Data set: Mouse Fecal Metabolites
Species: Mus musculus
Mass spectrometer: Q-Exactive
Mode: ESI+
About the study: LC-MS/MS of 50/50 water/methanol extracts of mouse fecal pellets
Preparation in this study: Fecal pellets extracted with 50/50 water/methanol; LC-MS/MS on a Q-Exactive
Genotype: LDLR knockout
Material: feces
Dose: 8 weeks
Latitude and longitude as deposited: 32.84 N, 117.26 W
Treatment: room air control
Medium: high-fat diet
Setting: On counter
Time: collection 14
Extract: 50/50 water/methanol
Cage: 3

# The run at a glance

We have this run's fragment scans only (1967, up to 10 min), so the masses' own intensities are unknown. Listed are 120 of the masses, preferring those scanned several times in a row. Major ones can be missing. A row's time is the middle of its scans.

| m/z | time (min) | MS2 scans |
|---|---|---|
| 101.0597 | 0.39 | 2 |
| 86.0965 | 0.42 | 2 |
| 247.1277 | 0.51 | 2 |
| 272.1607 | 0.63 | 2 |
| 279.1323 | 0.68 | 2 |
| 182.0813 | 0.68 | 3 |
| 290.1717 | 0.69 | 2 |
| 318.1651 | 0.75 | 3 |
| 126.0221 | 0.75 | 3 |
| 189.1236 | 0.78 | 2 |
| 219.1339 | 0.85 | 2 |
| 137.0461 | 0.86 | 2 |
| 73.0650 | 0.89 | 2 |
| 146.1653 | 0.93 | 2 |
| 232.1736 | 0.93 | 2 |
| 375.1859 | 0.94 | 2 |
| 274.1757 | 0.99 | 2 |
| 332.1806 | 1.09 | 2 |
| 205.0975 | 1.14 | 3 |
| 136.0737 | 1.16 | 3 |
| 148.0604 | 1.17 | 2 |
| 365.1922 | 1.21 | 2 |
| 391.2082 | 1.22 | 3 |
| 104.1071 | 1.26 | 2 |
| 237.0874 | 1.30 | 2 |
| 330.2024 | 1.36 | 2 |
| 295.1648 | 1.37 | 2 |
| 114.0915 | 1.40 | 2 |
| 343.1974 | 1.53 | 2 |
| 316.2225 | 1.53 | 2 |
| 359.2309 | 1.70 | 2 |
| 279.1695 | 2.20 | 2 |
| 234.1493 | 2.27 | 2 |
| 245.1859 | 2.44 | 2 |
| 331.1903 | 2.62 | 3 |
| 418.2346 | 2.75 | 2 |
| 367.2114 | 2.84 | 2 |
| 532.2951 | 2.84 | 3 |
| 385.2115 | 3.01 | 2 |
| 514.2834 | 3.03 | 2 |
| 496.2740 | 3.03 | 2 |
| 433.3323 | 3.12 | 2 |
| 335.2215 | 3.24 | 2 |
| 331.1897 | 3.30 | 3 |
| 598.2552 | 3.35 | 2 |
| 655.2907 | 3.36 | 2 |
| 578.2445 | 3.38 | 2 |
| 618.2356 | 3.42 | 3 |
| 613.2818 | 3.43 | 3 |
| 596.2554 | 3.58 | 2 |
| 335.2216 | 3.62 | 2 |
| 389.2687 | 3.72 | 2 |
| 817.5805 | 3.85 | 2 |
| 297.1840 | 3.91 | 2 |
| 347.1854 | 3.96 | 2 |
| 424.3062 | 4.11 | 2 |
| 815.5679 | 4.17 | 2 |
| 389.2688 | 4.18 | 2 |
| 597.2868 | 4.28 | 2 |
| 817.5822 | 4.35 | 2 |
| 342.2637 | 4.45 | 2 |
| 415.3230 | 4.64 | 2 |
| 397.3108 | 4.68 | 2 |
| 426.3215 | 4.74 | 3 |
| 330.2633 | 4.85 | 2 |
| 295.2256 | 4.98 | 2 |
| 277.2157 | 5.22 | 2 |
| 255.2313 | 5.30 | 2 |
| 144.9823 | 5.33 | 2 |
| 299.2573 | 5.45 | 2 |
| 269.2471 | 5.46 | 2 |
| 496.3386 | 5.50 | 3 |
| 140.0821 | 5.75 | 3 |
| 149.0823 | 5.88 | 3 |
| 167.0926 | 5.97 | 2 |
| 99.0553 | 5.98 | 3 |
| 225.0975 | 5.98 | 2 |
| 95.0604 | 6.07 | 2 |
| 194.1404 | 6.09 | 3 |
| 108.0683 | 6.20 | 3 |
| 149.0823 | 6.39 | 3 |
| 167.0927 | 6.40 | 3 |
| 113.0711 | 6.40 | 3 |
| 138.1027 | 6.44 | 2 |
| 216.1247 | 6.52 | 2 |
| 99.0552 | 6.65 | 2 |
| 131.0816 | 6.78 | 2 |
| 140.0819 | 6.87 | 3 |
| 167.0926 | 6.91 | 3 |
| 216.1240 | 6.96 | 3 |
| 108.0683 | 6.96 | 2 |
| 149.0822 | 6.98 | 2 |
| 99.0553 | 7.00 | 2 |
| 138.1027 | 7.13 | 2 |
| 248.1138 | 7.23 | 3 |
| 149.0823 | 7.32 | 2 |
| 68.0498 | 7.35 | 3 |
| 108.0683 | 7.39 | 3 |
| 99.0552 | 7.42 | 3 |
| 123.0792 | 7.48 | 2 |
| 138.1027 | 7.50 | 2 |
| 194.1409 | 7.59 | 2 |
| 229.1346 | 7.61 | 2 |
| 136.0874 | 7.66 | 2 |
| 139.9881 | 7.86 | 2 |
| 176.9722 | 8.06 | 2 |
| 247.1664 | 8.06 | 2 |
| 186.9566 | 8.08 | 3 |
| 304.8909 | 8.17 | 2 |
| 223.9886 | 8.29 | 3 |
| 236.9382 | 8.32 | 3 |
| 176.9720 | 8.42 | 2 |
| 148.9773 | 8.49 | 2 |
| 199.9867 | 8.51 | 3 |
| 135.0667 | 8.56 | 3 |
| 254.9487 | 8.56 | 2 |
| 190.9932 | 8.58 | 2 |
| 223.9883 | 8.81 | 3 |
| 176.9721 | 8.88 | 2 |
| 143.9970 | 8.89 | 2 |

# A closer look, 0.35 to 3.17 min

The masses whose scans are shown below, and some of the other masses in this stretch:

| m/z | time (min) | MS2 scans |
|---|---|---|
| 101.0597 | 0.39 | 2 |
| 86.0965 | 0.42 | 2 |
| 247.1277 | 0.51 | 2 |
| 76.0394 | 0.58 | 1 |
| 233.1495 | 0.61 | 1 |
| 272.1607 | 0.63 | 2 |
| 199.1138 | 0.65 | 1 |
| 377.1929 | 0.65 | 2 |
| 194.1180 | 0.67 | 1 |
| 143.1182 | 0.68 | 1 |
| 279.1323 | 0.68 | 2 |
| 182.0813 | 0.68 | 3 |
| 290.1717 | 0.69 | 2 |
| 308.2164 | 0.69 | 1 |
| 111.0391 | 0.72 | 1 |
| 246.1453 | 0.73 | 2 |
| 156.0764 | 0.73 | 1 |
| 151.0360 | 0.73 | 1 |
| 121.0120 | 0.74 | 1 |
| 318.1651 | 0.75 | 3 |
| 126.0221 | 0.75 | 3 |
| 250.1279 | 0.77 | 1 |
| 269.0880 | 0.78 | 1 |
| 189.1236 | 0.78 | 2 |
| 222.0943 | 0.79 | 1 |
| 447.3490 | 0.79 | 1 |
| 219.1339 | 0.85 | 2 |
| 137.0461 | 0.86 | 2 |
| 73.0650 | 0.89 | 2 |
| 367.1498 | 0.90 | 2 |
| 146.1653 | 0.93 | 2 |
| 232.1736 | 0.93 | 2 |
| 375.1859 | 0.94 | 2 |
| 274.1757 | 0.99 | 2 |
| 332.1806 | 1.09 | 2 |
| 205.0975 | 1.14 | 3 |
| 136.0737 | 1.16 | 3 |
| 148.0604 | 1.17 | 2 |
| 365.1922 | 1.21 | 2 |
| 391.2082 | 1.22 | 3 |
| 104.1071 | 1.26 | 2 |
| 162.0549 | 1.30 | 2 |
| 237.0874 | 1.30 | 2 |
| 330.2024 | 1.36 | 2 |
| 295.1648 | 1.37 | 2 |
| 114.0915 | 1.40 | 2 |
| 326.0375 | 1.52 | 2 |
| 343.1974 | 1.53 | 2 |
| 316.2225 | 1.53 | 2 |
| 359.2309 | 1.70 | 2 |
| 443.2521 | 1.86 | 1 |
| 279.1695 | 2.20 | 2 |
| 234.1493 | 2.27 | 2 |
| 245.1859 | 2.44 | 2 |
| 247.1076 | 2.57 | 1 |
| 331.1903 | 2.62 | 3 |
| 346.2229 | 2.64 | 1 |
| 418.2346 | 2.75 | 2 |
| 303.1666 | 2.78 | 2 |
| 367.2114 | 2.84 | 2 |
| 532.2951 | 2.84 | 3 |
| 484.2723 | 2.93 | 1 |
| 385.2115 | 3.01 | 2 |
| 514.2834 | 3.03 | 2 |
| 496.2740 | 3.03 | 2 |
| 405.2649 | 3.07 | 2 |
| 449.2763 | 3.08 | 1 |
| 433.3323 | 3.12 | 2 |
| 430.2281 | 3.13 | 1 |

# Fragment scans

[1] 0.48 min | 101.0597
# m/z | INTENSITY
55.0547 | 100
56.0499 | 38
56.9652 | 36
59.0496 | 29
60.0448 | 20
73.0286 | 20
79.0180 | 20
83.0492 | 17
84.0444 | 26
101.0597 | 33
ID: C5H9O2+; most likely C5H8O2 as [M+H]+. No structure assigned.
Peak formulas, by exact mass: 101.0597 C5H9O2+ (precursor); 83.0492 C5H7O+; 73.0286 C3H5O2+; 59.0496 C3H7O+; 55.0547 C4H7+
Structure candidates for C5H8O2 [M+H]+, most likely first: 46% 5-valerolactone, O=C1CCCCO1; 5% 4-pentenoic acid, C=CCCC(=O)O; 5% Gamma-Valerolactone, CC1CCC(=O)O1; 3% Glutaraldehyde, O=CCCCC=O; 41% other

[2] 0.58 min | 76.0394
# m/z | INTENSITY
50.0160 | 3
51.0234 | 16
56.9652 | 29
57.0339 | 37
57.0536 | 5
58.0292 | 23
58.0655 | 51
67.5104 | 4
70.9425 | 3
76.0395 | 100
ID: Composition C2H6NO2+; not identified further.

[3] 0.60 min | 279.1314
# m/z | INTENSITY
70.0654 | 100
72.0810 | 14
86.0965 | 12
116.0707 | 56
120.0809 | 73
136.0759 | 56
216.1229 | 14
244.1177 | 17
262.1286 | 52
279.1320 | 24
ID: Small ions: 120.0809 C8H10N+, 116.0707 C5H10NO2+, 86.0965 C5H12N+, 72.0810 C4H10N+, 70.0654 C4H8N+. Formula candidates: C9H19N4O6+ 0.26.

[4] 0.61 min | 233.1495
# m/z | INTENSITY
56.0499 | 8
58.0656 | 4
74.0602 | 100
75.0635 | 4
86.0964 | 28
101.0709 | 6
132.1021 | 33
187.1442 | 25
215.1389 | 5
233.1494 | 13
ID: C10H21N2O4+; most likely C10H20N2O4 as [M+H]+. No structure assigned.
Peak formulas, by exact mass: 233.1494 C10H21N2O4+ (precursor); 215.1389 C10H19N2O3+; 187.1442 C9H19N2O2+; 132.1021 C6H14NO2+; 101.0709 C4H9N2O+; 86.0964 C5H12N+; 74.0602 C3H8NO+; 56.0499 C3H6N+

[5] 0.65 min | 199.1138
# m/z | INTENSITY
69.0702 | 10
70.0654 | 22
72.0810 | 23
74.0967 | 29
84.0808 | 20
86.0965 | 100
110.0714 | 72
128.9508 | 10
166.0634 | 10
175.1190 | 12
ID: Small ions: 69.0702 C5H9+.

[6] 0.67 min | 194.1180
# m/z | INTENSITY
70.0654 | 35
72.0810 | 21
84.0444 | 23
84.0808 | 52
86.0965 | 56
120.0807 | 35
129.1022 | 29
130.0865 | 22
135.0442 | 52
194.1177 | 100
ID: C11H16NO2+; most likely C11H15NO2 as [M+H]+. No structure assigned. A better scan would help confirm this.
Peak formulas, by exact mass: 194.1177 C11H16NO2+ (precursor); 135.0442 C8H7O2+; 130.0865 C6H12NO2+; 120.0807 C8H10N+; 86.0965 C5H12N+; 84.0808 C5H10N+; 84.0444 C4H6NO+; 72.0810 C4H10N+; 70.0654 C4H8N+

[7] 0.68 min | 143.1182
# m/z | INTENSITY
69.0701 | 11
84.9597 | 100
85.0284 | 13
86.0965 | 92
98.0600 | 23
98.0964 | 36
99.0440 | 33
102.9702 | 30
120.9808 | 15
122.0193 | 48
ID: Ion formula probably C7H15N2O+. Much of the strong signal is not assigned to this ion.

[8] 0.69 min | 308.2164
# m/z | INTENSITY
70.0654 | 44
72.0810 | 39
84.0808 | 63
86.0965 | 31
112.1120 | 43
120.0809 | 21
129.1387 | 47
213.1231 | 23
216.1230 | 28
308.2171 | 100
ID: Ion formula probably C13H30N3O5+.
Peak formulas, by exact mass: 308.2171 C13H30N3O5+ (precursor); 216.1230 C10H18NO4+; 213.1231 C10H17N2O3+; 129.1387 C7H17N2+; 120.0809 C8H10N+; 112.1120 C7H14N+; 86.0965 C5H12N+; 84.0808 C5H10N+; 72.0810 C4H10N+; 70.0654 C4H8N+
Structure candidates for C13H29N3O5 [M+H]+, most likely first: 12% NCCCNCCCCNCC(=O)C(O)C(O)C(O)CO (in silico); 88% other

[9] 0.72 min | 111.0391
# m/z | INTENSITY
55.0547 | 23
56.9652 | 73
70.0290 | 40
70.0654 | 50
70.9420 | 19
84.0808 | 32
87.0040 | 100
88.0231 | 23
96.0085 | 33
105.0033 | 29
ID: Unknown.

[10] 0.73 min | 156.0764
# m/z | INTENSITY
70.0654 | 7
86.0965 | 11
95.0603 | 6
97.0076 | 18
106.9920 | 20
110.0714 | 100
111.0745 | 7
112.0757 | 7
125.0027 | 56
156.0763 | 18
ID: [M+H]+ of C6H9N3O2, probably histidine, NC(Cc1c[nH]cn1)C(=O)O.

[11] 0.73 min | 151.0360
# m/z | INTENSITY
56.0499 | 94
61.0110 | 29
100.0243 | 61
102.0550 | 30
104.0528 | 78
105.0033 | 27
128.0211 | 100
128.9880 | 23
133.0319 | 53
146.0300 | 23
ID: Reads as magnesium adduct ion (MgC5H7N2O2+). A better scan would help confirm this.

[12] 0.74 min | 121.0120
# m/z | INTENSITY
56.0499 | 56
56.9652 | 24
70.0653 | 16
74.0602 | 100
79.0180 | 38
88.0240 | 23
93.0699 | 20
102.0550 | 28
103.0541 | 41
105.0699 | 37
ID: Unassigned.

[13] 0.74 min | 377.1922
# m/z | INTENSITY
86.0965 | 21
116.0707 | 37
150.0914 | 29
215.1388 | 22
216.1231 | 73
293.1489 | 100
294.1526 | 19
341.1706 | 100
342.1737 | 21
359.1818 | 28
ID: C16H29N2O8+; most likely C16H28N2O8 as [M+H]+. No structure assigned.
Peak formulas, by exact mass: 359.1818 C16H27N2O7+; 341.1706 C16H25N2O6+; 293.1489 C15H21N2O4+; 216.1231 C10H18NO4+; 215.1388 C10H19N2O3+; 150.0914 C9H12NO+; 116.0707 C5H10NO2+; 86.0965 C5H12N+
Structure candidates for C16H28N2O8 [M+H]+, most likely first: 9% CC(C)C(NCC(=O)C(O)C(O)C(O)CO)C(=O)N1CCCC1C(=O)O (in silico); 5% CC(C)C(NCC1(O)OC(CO)C(O)C1O)C(=O)N1CCCC1C(=O)O (in silico); 86% other

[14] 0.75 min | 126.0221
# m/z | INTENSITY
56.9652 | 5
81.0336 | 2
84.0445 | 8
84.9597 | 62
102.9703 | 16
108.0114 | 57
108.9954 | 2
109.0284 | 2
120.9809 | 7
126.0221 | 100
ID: Composition C2H8NO3S+; not identified further.

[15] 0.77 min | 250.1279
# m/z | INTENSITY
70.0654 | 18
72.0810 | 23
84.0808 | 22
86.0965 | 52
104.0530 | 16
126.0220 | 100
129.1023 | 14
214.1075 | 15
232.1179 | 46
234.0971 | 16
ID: C10H20NO6+; most likely C10H19NO6 as [M+H]+. No structure assigned.
Peak formulas, by exact mass: 234.0971 C9H16NO6+; 232.1179 C10H18NO5+; 214.1075 C10H16NO4+; 86.0965 C5H12N+; 84.0808 C5H10N+; 72.0810 C4H10N+; 70.0654 C4H8N+
Structure candidates for C10H19NO6 [M+H]+, most likely first: 8% CC(C)C(NCC(=O)C(O)C(O)CO)C(=O)O; 5% Conagenin, CC(O)C(C)C(O)C(=O)NC(C)(CO)C(=O)O; 87% other

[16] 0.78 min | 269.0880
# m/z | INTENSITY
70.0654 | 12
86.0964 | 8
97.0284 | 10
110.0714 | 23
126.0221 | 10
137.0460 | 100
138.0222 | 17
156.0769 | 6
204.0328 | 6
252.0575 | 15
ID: C10H13N4O5+; most likely C10H12N4O5 as [M+H]+. No structure assigned.
Peak formulas, by exact mass: 156.0769 C6H10N3O2+; 137.0460 C5H5N4O+; 110.0714 C5H8N3+; 97.0284 C5H5O2+; 70.0654 C4H8N+

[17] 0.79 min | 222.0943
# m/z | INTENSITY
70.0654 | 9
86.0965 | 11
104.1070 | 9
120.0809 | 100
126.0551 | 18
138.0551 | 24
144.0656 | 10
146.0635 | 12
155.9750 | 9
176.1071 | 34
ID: Small ions: 120.0809 C8H10N+, 70.0654 C4H8N+. Formula candidates: C12H16NOS+ 0.24.

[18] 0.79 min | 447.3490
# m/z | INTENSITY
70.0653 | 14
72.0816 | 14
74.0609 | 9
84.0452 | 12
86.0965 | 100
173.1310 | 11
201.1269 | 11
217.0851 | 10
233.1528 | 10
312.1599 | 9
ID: Small ions: 86.0965 C5H12N+, 84.0452 C4H6NO+, 74.0609 C3H8NO+, 72.0816 C4H10N+, 70.0653 C4H8N+.

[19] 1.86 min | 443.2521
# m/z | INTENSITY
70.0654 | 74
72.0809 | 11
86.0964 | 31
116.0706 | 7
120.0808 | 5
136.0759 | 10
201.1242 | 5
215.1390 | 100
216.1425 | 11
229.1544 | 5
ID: C20H35N4O7+; most likely C20H34N4O7 as [M+H]+. No structure assigned.
Peak formulas, by exact mass: 229.1544 C11H21N2O3+; 215.1390 C10H19N2O3+; 201.1242 C9H17N2O3+; 136.0759 C8H10NO+; 120.0808 C8H10N+; 116.0706 C5H10NO2+; 86.0964 C5H12N+; 72.0809 C4H10N+; 70.0654 C4H8N+

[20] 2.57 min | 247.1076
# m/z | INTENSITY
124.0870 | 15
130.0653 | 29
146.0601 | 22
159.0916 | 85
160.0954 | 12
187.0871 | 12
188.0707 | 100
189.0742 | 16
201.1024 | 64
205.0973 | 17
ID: C13H14N2O3, seen as [M+H]+. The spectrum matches N-Acetyltryptophan, CC(=O)NC(Cc1c[nH]c2ccccc12)C(=O)O (MSI level 2). Isomers are not excluded.
Peak formulas, by exact mass: 205.0973 C11H13N2O2+; 201.1024 C12H13N2O+; 188.0707 C11H10NO2+; 187.0871 C11H11N2O+; 159.0916 C10H11N2+ tryptophan immonium; 146.0601 C9H8NO+; 130.0653 C9H8N+ indolylmethyl (quinolinium)

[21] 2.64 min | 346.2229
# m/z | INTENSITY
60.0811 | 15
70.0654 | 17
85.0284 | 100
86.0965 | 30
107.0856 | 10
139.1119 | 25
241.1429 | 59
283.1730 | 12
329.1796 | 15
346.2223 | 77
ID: Fragments are those of a acylcarnitine. Mass fits CAR 10:1;O2, C17H31NO6, as [M+H]+.
Peak formulas, by exact mass: 346.2223 C17H32NO6+ (precursor); 241.1429 C13H21O4+; 139.1119 C9H15O+; 107.0856 C8H11+; 86.0965 C5H12N+; 85.0284 C4H5O2+; 70.0654 C4H8N+; 60.0811 C3H10N+

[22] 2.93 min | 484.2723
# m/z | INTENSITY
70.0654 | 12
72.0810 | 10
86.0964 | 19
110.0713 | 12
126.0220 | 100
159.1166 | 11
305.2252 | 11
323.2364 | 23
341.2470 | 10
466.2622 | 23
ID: C25H42NO6S+; most likely C25H41NO6S as [M+H]+. No structure assigned. Class: Steroids and steroid derivatives.
Peak formulas, by exact mass: 466.2622 C25H40NO5S+; 341.2470 C23H33O2+; 323.2364 C23H31O+; 305.2252 C23H29+; 159.1166 C12H15+; 126.0220 C2H8NO3S+; 86.0964 C5H12N+; 72.0810 C4H10N+; 70.0654 C4H8N+

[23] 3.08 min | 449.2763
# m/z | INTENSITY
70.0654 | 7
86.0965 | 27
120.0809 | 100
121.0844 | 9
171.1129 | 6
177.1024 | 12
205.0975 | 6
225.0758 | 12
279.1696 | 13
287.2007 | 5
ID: C23H37N4O5+; most likely C23H36N4O5 as [M+H]+. No structure assigned.
Peak formulas, by exact mass: 287.2007 C19H27O2+; 279.1696 C15H23N2O3+; 205.0975 C11H13N2O2+; 177.1024 C10H13N2O+; 171.1129 C8H15N2O2+; 120.0809 C8H10N+; 86.0965 C5H12N+; 70.0654 C4H8N+

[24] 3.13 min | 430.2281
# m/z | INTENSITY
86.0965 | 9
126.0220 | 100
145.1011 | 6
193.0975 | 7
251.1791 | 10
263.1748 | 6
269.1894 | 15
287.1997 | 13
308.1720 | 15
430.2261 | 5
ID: Formula only (level 4): ion C21H36NO6S+; adduct uncertain.
Peak formulas, by exact mass: 430.2261 C21H36NO6S+ (precursor); 287.1997 C19H27O2+; 269.1894 C19H25O+; 251.1791 C19H23+; 145.1011 C11H13+; 126.0220 C2H8NO3S+; 86.0965 C5H12N+

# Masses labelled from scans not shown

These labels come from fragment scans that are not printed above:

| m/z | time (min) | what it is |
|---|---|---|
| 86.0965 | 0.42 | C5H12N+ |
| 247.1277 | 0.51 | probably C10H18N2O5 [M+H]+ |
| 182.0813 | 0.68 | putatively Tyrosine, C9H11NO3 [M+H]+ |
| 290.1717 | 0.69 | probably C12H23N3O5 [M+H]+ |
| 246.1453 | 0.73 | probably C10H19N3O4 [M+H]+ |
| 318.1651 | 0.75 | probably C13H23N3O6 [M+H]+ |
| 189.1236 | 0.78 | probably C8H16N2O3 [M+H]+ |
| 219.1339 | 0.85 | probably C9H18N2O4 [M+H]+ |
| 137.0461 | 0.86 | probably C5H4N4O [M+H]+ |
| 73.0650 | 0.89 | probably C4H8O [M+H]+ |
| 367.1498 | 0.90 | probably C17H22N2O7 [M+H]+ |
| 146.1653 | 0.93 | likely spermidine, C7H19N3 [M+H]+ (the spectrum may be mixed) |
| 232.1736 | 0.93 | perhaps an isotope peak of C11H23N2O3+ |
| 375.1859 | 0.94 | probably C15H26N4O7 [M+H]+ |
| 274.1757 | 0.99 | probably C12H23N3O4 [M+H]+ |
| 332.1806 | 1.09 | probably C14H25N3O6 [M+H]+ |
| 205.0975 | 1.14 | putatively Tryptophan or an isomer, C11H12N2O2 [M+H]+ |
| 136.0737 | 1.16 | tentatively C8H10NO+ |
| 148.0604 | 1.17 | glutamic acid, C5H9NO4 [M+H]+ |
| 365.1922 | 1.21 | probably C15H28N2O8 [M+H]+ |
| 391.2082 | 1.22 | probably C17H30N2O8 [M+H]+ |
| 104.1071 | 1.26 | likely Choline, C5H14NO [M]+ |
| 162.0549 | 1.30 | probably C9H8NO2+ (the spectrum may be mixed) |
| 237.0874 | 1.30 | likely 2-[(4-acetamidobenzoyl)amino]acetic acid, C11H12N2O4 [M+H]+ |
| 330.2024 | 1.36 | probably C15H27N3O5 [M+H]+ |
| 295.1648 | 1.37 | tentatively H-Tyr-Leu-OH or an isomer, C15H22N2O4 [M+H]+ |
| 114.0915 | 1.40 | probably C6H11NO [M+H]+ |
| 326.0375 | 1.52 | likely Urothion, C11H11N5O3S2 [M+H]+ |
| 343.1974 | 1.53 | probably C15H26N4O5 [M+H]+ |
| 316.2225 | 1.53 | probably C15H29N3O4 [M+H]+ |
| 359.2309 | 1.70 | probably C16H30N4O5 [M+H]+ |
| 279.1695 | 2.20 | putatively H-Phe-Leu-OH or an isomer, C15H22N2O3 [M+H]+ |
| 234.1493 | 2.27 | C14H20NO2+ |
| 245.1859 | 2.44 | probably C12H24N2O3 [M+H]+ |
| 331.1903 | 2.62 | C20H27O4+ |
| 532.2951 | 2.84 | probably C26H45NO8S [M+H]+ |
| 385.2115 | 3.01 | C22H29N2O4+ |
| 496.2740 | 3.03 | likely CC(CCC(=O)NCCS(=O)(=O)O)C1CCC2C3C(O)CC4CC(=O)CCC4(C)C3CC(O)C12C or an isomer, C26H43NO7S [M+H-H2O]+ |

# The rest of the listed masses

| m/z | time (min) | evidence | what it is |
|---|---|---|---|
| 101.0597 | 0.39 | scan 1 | probably C5H8O2 [M+H]+ |
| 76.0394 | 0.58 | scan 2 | probably C2H6NO2+ |
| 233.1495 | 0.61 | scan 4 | probably C10H20N2O4 [M+H]+ |
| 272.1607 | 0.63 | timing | probably [M+H-H2O]+ of the molecule that gives 290.1717 (C12H23N3O5) |
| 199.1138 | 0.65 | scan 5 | no label |
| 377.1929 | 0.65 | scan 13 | probably C16H28N2O8 [M+H]+ |
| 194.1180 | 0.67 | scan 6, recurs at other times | probably C11H15NO2 [M+H]+ (perhaps background, or a peak's tail) |
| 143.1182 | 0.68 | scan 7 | tentatively C7H15N2O+ (the spectrum may be mixed) |
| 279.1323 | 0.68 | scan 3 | no label |
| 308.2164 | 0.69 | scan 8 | tentatively C13H30N3O5+ |
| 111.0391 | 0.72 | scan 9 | no label |
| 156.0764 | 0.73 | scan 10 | likely histidine, C6H9N3O2 [M+H]+ |
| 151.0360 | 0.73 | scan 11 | probably a magnesium adduct ion |
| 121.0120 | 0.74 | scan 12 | no label |
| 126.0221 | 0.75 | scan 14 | probably C2H8NO3S+ |
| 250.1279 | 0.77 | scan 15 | probably C10H19NO6 [M+H]+ |
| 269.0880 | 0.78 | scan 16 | probably C10H12N4O5 [M+H]+ |
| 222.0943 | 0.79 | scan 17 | no label |
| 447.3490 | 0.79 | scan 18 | no label |
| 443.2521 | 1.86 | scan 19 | probably C20H34N4O7 [M+H]+ |
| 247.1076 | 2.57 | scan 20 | putatively N-Acetyltryptophan, C13H14N2O3 [M+H]+ |
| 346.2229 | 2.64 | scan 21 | CAR 10:1;O2, C17H31NO6 [M+H]+ |
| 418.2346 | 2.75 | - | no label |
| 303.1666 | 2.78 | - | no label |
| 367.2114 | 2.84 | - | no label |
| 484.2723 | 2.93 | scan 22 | probably C25H41NO6S [M+H]+ |
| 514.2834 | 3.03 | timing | probably [M+H]+ of the molecule that gives 496.2740 (C26H43NO7S) |
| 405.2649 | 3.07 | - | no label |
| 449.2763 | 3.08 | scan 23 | probably C23H36N4O5 [M+H]+ |
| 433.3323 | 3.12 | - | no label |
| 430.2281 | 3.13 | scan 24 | C21H36NO6S+ |

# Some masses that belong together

- At 0.69 min, 2 masses probably come from one molecule, C12H23N3O5: 290.1717 [M+H]+ and 272.1607 [M+H-H2O]+.
- At 3.03 min, 2 masses probably come from one molecule, likely CC(CCC(=O)NCCS(=O)(=O)O)C1CCC2C3C(O)CC4CC(=O)CCC4(C)C3CC(O)C12C or an isomer (C26H43NO7S): 496.2740 [M+H-H2O]+ and 514.2834 [M+H]+.